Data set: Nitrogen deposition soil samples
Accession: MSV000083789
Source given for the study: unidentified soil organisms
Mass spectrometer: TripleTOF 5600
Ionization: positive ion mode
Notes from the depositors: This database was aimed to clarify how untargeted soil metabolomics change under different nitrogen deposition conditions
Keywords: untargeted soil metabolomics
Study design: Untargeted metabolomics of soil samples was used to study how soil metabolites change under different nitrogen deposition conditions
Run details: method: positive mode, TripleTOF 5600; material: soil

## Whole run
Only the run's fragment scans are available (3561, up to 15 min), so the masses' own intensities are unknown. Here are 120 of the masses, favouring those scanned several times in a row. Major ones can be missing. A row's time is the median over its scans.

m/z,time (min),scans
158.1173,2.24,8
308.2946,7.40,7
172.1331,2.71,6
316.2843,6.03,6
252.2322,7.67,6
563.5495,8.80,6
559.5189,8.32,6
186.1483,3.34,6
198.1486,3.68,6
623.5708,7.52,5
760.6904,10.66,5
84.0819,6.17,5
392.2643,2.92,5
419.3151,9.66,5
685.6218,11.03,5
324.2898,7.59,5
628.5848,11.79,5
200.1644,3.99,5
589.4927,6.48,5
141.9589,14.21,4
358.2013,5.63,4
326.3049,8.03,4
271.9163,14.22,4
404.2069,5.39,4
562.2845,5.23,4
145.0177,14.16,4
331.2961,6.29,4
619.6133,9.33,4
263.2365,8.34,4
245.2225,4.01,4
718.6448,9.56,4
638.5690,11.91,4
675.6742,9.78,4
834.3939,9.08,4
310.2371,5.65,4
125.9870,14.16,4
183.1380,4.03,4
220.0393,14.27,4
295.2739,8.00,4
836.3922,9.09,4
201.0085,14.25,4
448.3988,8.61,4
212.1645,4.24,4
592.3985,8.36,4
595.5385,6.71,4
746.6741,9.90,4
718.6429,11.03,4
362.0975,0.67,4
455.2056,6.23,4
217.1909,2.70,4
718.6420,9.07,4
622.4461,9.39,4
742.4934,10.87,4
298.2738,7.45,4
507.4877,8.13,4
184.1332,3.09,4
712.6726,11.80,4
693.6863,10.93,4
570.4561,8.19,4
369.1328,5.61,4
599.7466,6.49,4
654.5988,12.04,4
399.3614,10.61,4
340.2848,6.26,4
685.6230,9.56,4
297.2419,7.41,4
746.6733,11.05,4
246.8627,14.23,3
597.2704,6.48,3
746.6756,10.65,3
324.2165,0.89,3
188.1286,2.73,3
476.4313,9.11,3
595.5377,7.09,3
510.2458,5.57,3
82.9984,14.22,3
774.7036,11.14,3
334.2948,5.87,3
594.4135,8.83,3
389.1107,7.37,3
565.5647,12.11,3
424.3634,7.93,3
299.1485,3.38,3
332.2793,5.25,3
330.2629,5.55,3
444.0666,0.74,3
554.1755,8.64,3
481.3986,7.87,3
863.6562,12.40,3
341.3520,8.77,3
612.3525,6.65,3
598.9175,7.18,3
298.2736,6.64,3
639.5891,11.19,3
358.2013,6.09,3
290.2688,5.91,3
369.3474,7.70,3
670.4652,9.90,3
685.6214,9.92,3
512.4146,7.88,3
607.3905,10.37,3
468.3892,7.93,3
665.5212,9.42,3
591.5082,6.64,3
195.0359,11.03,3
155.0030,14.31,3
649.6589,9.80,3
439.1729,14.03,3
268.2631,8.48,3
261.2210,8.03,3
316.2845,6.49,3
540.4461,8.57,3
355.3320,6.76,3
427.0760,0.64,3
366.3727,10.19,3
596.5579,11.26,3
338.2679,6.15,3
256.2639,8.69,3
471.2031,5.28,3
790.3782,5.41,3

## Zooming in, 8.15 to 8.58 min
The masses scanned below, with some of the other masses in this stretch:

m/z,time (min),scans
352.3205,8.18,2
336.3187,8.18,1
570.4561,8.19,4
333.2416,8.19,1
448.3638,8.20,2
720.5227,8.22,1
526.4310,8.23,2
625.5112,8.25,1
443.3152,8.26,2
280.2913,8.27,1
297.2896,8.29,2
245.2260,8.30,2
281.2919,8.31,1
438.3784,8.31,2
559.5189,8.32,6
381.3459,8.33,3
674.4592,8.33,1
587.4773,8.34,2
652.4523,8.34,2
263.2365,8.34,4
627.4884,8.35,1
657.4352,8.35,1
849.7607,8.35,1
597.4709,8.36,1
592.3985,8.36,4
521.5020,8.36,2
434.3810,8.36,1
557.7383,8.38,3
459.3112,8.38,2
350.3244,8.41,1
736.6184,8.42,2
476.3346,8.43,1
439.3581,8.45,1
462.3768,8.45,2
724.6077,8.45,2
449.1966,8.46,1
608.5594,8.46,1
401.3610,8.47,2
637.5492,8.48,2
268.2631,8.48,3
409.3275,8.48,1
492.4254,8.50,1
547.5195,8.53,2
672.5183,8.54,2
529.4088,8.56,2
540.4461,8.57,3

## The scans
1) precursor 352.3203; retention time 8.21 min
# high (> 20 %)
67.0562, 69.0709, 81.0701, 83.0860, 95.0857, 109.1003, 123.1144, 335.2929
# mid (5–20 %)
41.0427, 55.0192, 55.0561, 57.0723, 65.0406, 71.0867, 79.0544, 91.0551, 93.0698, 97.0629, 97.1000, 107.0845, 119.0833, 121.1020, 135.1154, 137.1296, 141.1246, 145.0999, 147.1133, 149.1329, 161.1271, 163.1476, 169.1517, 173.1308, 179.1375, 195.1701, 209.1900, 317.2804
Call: Composition C22H42NO2+; not identified further. Class: Fatty Acyls.
Peak assignments: 335.2929: C22H39O2+ (loss of NH3); 317.2804: C22H37O+ (loss of H2O + NH3); 209.1900: C14H25O+; 173.1308: C13H17+; 163.1476: C12H19+; 149.1329: C11H17+; 145.0999: C11H13+; 135.1154: C10H15+; 121.1020: C9H13+; 109.1003: C8H13+; 107.0845: C8H11+; 97.1000: C7H13+; 95.0857: C7H11+; 93.0698: C7H9+; 91.0551: C7H7+; 83.0860: C6H11+; 81.0701: C6H9+; 79.0544: C6H7+; 71.0867: C5H11+; 69.0709: C5H9+; 55.0192: C3H3O+

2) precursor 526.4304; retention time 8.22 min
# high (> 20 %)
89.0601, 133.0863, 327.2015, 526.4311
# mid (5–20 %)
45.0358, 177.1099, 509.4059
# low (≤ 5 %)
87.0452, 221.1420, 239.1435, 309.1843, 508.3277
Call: Composition C27H60NO8+; not identified further. Class: Organooxygen compounds.
Peak assignments: 526.4311: C27H60NO8+ precursor; 509.4059: C27H57O8+ (loss of NH3); 327.2015: C14H31O8+

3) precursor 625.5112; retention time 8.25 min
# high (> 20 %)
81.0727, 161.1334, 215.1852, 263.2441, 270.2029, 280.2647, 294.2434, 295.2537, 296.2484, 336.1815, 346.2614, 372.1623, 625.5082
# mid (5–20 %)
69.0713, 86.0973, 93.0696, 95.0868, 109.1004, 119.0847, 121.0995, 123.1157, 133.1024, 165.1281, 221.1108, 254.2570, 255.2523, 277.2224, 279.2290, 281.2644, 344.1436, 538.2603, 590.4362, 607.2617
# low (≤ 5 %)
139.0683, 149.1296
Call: Fragments with one fitting formula: 95.0868 C7H11+, 86.0973 C5H12N+, 69.0713 C5H9+. No confident formula. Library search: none.

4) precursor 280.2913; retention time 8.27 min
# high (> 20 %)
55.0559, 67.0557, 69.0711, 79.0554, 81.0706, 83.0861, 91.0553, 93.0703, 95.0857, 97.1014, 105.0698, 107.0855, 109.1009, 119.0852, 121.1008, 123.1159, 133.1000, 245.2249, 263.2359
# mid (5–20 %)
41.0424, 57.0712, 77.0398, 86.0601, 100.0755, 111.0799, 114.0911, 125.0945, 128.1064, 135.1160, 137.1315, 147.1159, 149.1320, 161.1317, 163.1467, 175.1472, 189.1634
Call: Fragments with one fitting formula: 79.0554 C6H7+, 69.0711 C5H9+, 67.0557 C5H7+, 57.0712 C4H9+, 55.0559 C4H7+. No confident formula. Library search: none.

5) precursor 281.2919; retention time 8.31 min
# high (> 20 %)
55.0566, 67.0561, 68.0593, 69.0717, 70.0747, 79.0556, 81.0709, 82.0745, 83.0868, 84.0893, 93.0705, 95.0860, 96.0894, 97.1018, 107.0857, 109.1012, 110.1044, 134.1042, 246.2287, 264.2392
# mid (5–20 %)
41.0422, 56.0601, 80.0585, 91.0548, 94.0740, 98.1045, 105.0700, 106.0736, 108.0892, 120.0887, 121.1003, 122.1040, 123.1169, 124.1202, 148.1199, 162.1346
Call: Fragments with one fitting formula: 81.0709 C6H9+, 79.0556 C6H7+. No confident formula. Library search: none.

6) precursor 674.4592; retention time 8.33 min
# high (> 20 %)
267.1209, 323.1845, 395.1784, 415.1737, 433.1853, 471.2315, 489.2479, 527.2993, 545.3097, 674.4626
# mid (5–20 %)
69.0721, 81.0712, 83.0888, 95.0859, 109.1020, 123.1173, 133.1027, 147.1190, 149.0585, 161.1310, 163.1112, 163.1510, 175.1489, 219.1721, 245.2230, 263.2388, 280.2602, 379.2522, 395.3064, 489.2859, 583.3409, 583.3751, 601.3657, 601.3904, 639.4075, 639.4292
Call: Tentatively CC(C)(C)c1cc(CCC(=O)OCC(CO)(CO)COC(=O)CCc2cc(C(C)(C)C)c(O)c(C(C)(C)C)c2)cc(C(C)(C)C)c1O (C39H60O8, [M+NH4]+). Class: Benzene and substituted derivatives.
Peak assignments: 674.4626: C39H64NO8+ precursor; 639.4292: C39H59O7+ (loss of H2O + NH3); 545.3097: C31H45O8+; 489.2859: C28H41O7+; 489.2479: C27H37O8+; 433.1853: C23H29O8+; 323.1845: C18H27O5+; 267.1209: C14H19O5+; 263.2388: C18H31O+; 219.1721: C15H23O+; 175.1489: C13H19+; 163.1112: C11H15O+; 161.1310: C12H17+; 149.0585: C9H9O2+; 133.1027: C10H13+; 123.1173: C9H15+; 109.1020: C8H13+; 95.0859: C7H11+; 81.0712: C6H9+
Structure candidates for C39H60O8 [M+NH4]+, most likely first: CC(C)(C)c1cc(CCC(=O)OCC(CO)(CO)COC(=O)CCc2cc(C(C)(C)C)c(O)c(C(C)(C)C)c2)cc(C(C)(C)C)c1O 0.68; not listed 0.32

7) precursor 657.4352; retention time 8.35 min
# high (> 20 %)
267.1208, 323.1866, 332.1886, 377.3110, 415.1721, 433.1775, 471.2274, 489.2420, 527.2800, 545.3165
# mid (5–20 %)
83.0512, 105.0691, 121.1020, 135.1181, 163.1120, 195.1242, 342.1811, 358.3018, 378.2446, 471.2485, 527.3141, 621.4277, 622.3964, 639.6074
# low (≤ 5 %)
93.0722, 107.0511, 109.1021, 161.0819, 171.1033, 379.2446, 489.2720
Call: Appears at about the same time as scan 6, and together they fit one molecule, C39H60O8, as [M+NH4]+ there and [M+H]+ here. So this ion is probably C39H61O8+.
Peak assignments: 545.3165: C31H45O8+; 415.1721: C23H27O7+; 323.1866: C18H27O5+; 267.1208: C14H19O5+; 195.1242: C8H19O5+; 163.1120: C11H15O+; 135.1181: C10H15+; 121.1020: C9H13+; 109.1021: C8H13+; 105.0691: C8H9+

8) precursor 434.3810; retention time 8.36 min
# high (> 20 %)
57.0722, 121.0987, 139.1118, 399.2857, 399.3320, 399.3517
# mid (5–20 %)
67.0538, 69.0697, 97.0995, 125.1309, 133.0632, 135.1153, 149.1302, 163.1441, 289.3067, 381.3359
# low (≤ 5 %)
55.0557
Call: Fragments with one fitting formula: 125.1309 C9H17+, 97.0995 C7H13+, 69.0697 C5H9+. No confident formula. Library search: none.

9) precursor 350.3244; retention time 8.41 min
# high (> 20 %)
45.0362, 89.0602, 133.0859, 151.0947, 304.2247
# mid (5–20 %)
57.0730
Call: Ion C19H44NO4+, likely [M+NH4]+ of C19H40O4; structure open. Some main peaks are unassigned, so the spectrum may be mixed.

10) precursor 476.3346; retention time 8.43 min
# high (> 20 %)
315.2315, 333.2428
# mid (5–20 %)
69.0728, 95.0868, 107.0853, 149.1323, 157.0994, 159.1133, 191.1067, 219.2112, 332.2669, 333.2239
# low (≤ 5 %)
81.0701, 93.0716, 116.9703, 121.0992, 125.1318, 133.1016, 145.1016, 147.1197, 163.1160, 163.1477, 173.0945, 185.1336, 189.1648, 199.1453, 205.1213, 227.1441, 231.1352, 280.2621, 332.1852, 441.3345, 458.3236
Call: Tentatively Chaxine B, CC(C)C(C)C=CC(C)C1CCC2C(=CC(=O)OC3(C)CCC(O)CC3=O)C(=O)CCC21C or a related isomer (C28H42O5, [M+NH4]+).
Peak assignments: 333.2428: C21H33O3+; 315.2315: C21H31O2+; 219.2112: C16H27+; 191.1067: C12H15O2+; 157.0994: C12H13+; 149.1323: C11H17+; 125.1318: C9H17+; 107.0853: C8H11+; 95.0868: C7H11+; 81.0701: C6H9+
Structure candidates for C28H42O5 [M+NH4]+, most likely first: Chaxine B, CC(C)C(C)C=CC(C)C1CCC2C(=CC(=O)OC3(C)CCC(O)CC3=O)C(=O)CCC21C 0.41; CC(C)C(C)C=CC(C)C1CCC2C(=CC(=O)OC3CCC(C)(O)C(=O)C3)C(=O)CCC21C 0.06; not listed 0.53

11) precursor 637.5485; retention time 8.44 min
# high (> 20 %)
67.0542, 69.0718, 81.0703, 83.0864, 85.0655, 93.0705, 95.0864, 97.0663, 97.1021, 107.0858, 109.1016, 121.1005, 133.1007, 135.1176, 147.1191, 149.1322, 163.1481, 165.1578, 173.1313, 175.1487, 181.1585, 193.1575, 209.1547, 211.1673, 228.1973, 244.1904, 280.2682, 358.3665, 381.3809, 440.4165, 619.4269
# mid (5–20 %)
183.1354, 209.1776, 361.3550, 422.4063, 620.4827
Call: Tentative composition C38H73N2O5+. A better scan would help confirm this.
Peak assignments: 381.3809: C24H49N2O+; 361.3550: C24H45N2+; 358.3665: C22H48NO2+; 244.1904: C13H26NO3+; 228.1973: C13H26NO2+; 211.1673: C13H23O2+; 209.1547: C13H21O2+; 193.1575: C13H21O+; 181.1585: C12H21O+; 175.1487: C13H19+; 173.1313: C13H17+; 163.1481: C12H19+; 149.1322: C11H17+; 135.1176: C10H15+; 133.1007: C10H13+; 121.1005: C9H13+; 109.1016: C8H13+; 107.0858: C8H11+; 97.1021: C7H13+; 97.0663: C6H9O+; 95.0864: C7H11+; 93.0705: C7H9+; 85.0655: C5H9O+; 83.0864: C6H11+; 81.0703: C6H9+; 67.0542: C5H7+

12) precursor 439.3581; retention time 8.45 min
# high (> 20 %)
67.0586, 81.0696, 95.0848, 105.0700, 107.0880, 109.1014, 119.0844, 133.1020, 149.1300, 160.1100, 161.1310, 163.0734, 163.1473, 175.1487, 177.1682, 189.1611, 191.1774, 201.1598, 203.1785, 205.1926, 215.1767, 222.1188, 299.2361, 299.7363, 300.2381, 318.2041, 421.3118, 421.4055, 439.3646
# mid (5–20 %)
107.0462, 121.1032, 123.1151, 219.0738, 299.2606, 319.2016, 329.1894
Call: Composition C30H47O2+; not identified further. Some main peaks are unassigned, so the spectrum may be mixed.

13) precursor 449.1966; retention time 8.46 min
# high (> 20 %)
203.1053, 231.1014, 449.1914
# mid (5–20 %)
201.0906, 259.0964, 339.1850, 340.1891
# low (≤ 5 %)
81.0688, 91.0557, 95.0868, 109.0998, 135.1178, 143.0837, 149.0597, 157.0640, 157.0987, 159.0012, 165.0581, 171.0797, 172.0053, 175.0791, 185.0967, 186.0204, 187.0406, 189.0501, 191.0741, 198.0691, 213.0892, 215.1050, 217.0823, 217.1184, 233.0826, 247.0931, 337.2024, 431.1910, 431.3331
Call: Composition C27H29O6+; not identified further. A better scan would help confirm this.
Peak assignments: 449.1914: C27H29O6+ precursor; 259.0964: C15H15O4+; 233.0826: C13H13O4+; 231.1014: C14H15O3+; 215.1050: C14H15O2+; 213.0892: C14H13O2+; 203.1053: C13H15O2+; 201.0906: C13H13O2+; 187.0406: C11H7O3+; 185.0967: C13H13O+; 171.0797: C12H11O+; 157.0640: C11H9O+; 149.0597: C9H9O2+; 135.1178: C10H15+; 109.0998: C8H13+; 95.0868: C7H11+; 91.0557: C7H7+; 81.0688: C6H9+

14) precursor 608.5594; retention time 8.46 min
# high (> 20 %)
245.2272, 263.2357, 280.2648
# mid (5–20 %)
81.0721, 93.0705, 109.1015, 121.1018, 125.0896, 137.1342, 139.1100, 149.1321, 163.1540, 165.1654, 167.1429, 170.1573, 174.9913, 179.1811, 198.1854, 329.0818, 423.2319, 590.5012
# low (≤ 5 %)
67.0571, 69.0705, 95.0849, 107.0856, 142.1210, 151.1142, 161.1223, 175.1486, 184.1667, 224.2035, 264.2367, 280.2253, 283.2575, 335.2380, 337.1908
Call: Tentative formulas, best first: C38H74NO4+ 0.76. Assuming C38H74NO4+: peaks explained: 280.2648 C18H34NO+, 263.2357 C18H31O+, 245.2272 C18H29+, 198.1854 C12H24NO+, 179.1811 C13H23+, 175.1486 C13H19+, 167.1429 C11H19O+, 165.1654 C12H21+, 149.1321 C11H17+, 137.1342 C10H17+, 121.1018 C9H13+, 109.1015 C8H13+, 107.0856 C8H11+, 95.0849 C7H11+, 93.0705 C7H9+, 69.0705 C5H9+. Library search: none.

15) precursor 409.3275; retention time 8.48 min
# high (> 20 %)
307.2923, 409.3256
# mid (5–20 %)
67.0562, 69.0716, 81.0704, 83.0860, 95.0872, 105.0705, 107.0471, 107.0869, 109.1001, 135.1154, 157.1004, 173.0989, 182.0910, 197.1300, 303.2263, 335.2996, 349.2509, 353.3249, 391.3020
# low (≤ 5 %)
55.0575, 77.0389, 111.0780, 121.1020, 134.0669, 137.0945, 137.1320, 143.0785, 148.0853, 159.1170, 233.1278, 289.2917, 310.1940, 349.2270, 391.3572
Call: Fragments with one fitting formula: 121.1020 C9H13+, 107.0869 C8H11+, 105.0705 C8H9+, 95.0872 C7H11+, 83.0860 C6H11+, 81.0704 C6H9+, 77.0389 C6H5+, 69.0716 C5H9+. No confident formula. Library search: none.

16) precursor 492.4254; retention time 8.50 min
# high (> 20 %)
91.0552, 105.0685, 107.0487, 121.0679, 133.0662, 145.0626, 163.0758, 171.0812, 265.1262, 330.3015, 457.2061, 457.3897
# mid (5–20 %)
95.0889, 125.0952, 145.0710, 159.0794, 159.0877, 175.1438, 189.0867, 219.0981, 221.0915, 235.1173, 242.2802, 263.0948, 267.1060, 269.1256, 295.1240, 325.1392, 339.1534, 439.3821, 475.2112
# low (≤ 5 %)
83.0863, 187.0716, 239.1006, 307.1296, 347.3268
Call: Neutral losses: H2O + NH3 to 457.3897. Tentative formulas, best first: C27H58NO6+ 0.44. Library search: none.

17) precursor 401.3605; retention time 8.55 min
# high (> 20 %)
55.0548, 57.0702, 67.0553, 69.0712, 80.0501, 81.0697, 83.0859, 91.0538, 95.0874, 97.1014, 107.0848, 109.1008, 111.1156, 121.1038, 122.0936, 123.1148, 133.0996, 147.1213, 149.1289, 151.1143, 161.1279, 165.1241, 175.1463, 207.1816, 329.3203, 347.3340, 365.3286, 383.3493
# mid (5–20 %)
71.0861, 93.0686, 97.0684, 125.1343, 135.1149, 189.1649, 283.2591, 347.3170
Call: Tentative composition C24H49O4+.
Peak assignments: 383.3493: C24H47O3+ (loss of H2O); 347.3340: C24H43O+ (loss of 3 H2O); 347.3170: C20H43O4+ (loss of C4H6); 329.3203: C24H41+; 189.1649: C14H21+; 175.1463: C13H19+; 133.0996: C10H13+; 111.1156: C8H15+; 109.1008: C8H13+; 107.0848: C8H11+; 97.1014: C7H13+; 93.0686: C7H9+; 91.0538: C7H7+; 83.0859: C6H11+; 81.0697: C6H9+; 71.0861: C5H11+; 69.0712: C5H9+; 67.0553: C5H7+; 57.0702: C4H9+; 55.0548: C4H7+

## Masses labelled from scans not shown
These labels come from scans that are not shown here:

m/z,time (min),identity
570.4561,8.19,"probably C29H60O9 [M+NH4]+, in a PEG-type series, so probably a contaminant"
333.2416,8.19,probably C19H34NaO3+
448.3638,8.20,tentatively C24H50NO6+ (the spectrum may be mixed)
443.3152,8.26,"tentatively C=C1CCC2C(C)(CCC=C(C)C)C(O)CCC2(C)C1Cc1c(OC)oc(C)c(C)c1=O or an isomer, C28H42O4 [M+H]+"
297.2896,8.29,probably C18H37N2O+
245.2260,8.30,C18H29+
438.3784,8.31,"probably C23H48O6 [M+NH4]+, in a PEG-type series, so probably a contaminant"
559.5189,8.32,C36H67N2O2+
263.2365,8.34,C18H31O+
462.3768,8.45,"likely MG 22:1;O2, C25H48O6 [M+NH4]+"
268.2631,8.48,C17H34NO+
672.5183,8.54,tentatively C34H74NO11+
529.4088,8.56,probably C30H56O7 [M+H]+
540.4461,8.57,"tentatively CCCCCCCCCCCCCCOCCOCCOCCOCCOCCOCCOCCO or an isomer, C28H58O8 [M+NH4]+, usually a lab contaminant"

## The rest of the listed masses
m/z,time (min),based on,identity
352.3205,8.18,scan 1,C22H42NO2+
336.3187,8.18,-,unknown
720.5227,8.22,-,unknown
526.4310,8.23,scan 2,"C27H60NO8+, in a PEG-type series, so probably a contaminant"
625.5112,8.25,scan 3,unknown
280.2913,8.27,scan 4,unknown
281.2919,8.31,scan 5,unknown
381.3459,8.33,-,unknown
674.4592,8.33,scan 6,"tentatively CC(C)(C)c1cc(CCC(=O)OCC(CO)(CO)COC(=O)CCc2cc(C(C)(C)C)c(O)c(C(C)(C)C)c2)cc(C(C)(C)C)c1O, C39H60O8 [M+NH4]+, usually a lab contaminant"
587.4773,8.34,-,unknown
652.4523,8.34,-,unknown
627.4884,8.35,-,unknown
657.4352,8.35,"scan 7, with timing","probably [M+H]+ of the molecule that gives 674.4592 (C39H60O8), usually a lab contaminant"
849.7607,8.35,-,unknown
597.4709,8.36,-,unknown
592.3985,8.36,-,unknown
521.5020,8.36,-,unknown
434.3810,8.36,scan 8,unknown
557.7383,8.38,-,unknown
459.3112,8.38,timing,probably [M+H]+ of the molecule that gives 476.3346 (tentatively Chaxine B or an isomer)
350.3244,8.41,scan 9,probably C19H40O4 [M+NH4]+ (the spectrum may be mixed)
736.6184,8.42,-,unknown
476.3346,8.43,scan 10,"tentatively Chaxine B or an isomer, C28H42O5 [M+NH4]+"
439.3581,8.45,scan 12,probably C30H47O2+ (the spectrum may be mixed)
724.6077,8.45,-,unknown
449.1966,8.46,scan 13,probably C27H29O6+
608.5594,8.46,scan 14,unknown
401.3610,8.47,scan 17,tentatively C24H49O4+
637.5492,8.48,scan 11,tentatively C38H73N2O5+
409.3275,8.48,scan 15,unknown
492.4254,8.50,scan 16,unknown
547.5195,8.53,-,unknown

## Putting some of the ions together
- At 8.33 min, 2 masses probably come from one molecule, tentatively CC(C)(C)c1cc(CCC(=O)OCC(CO)(CO)COC(=O)CCc2cc(C(C)(C)C)c(O)c(C(C)(C)C)c2)cc(C(C)(C)C)c1O (C39H60O8), usually a lab contaminant: 674.4592 [M+NH4]+ and 657.4352 [M+H]+.
- At 8.43 min, 2 masses probably come from one molecule, tentatively Chaxine B or an isomer (C28H42O5): 476.3346 [M+NH4]+ and 459.3112 [M+H]+.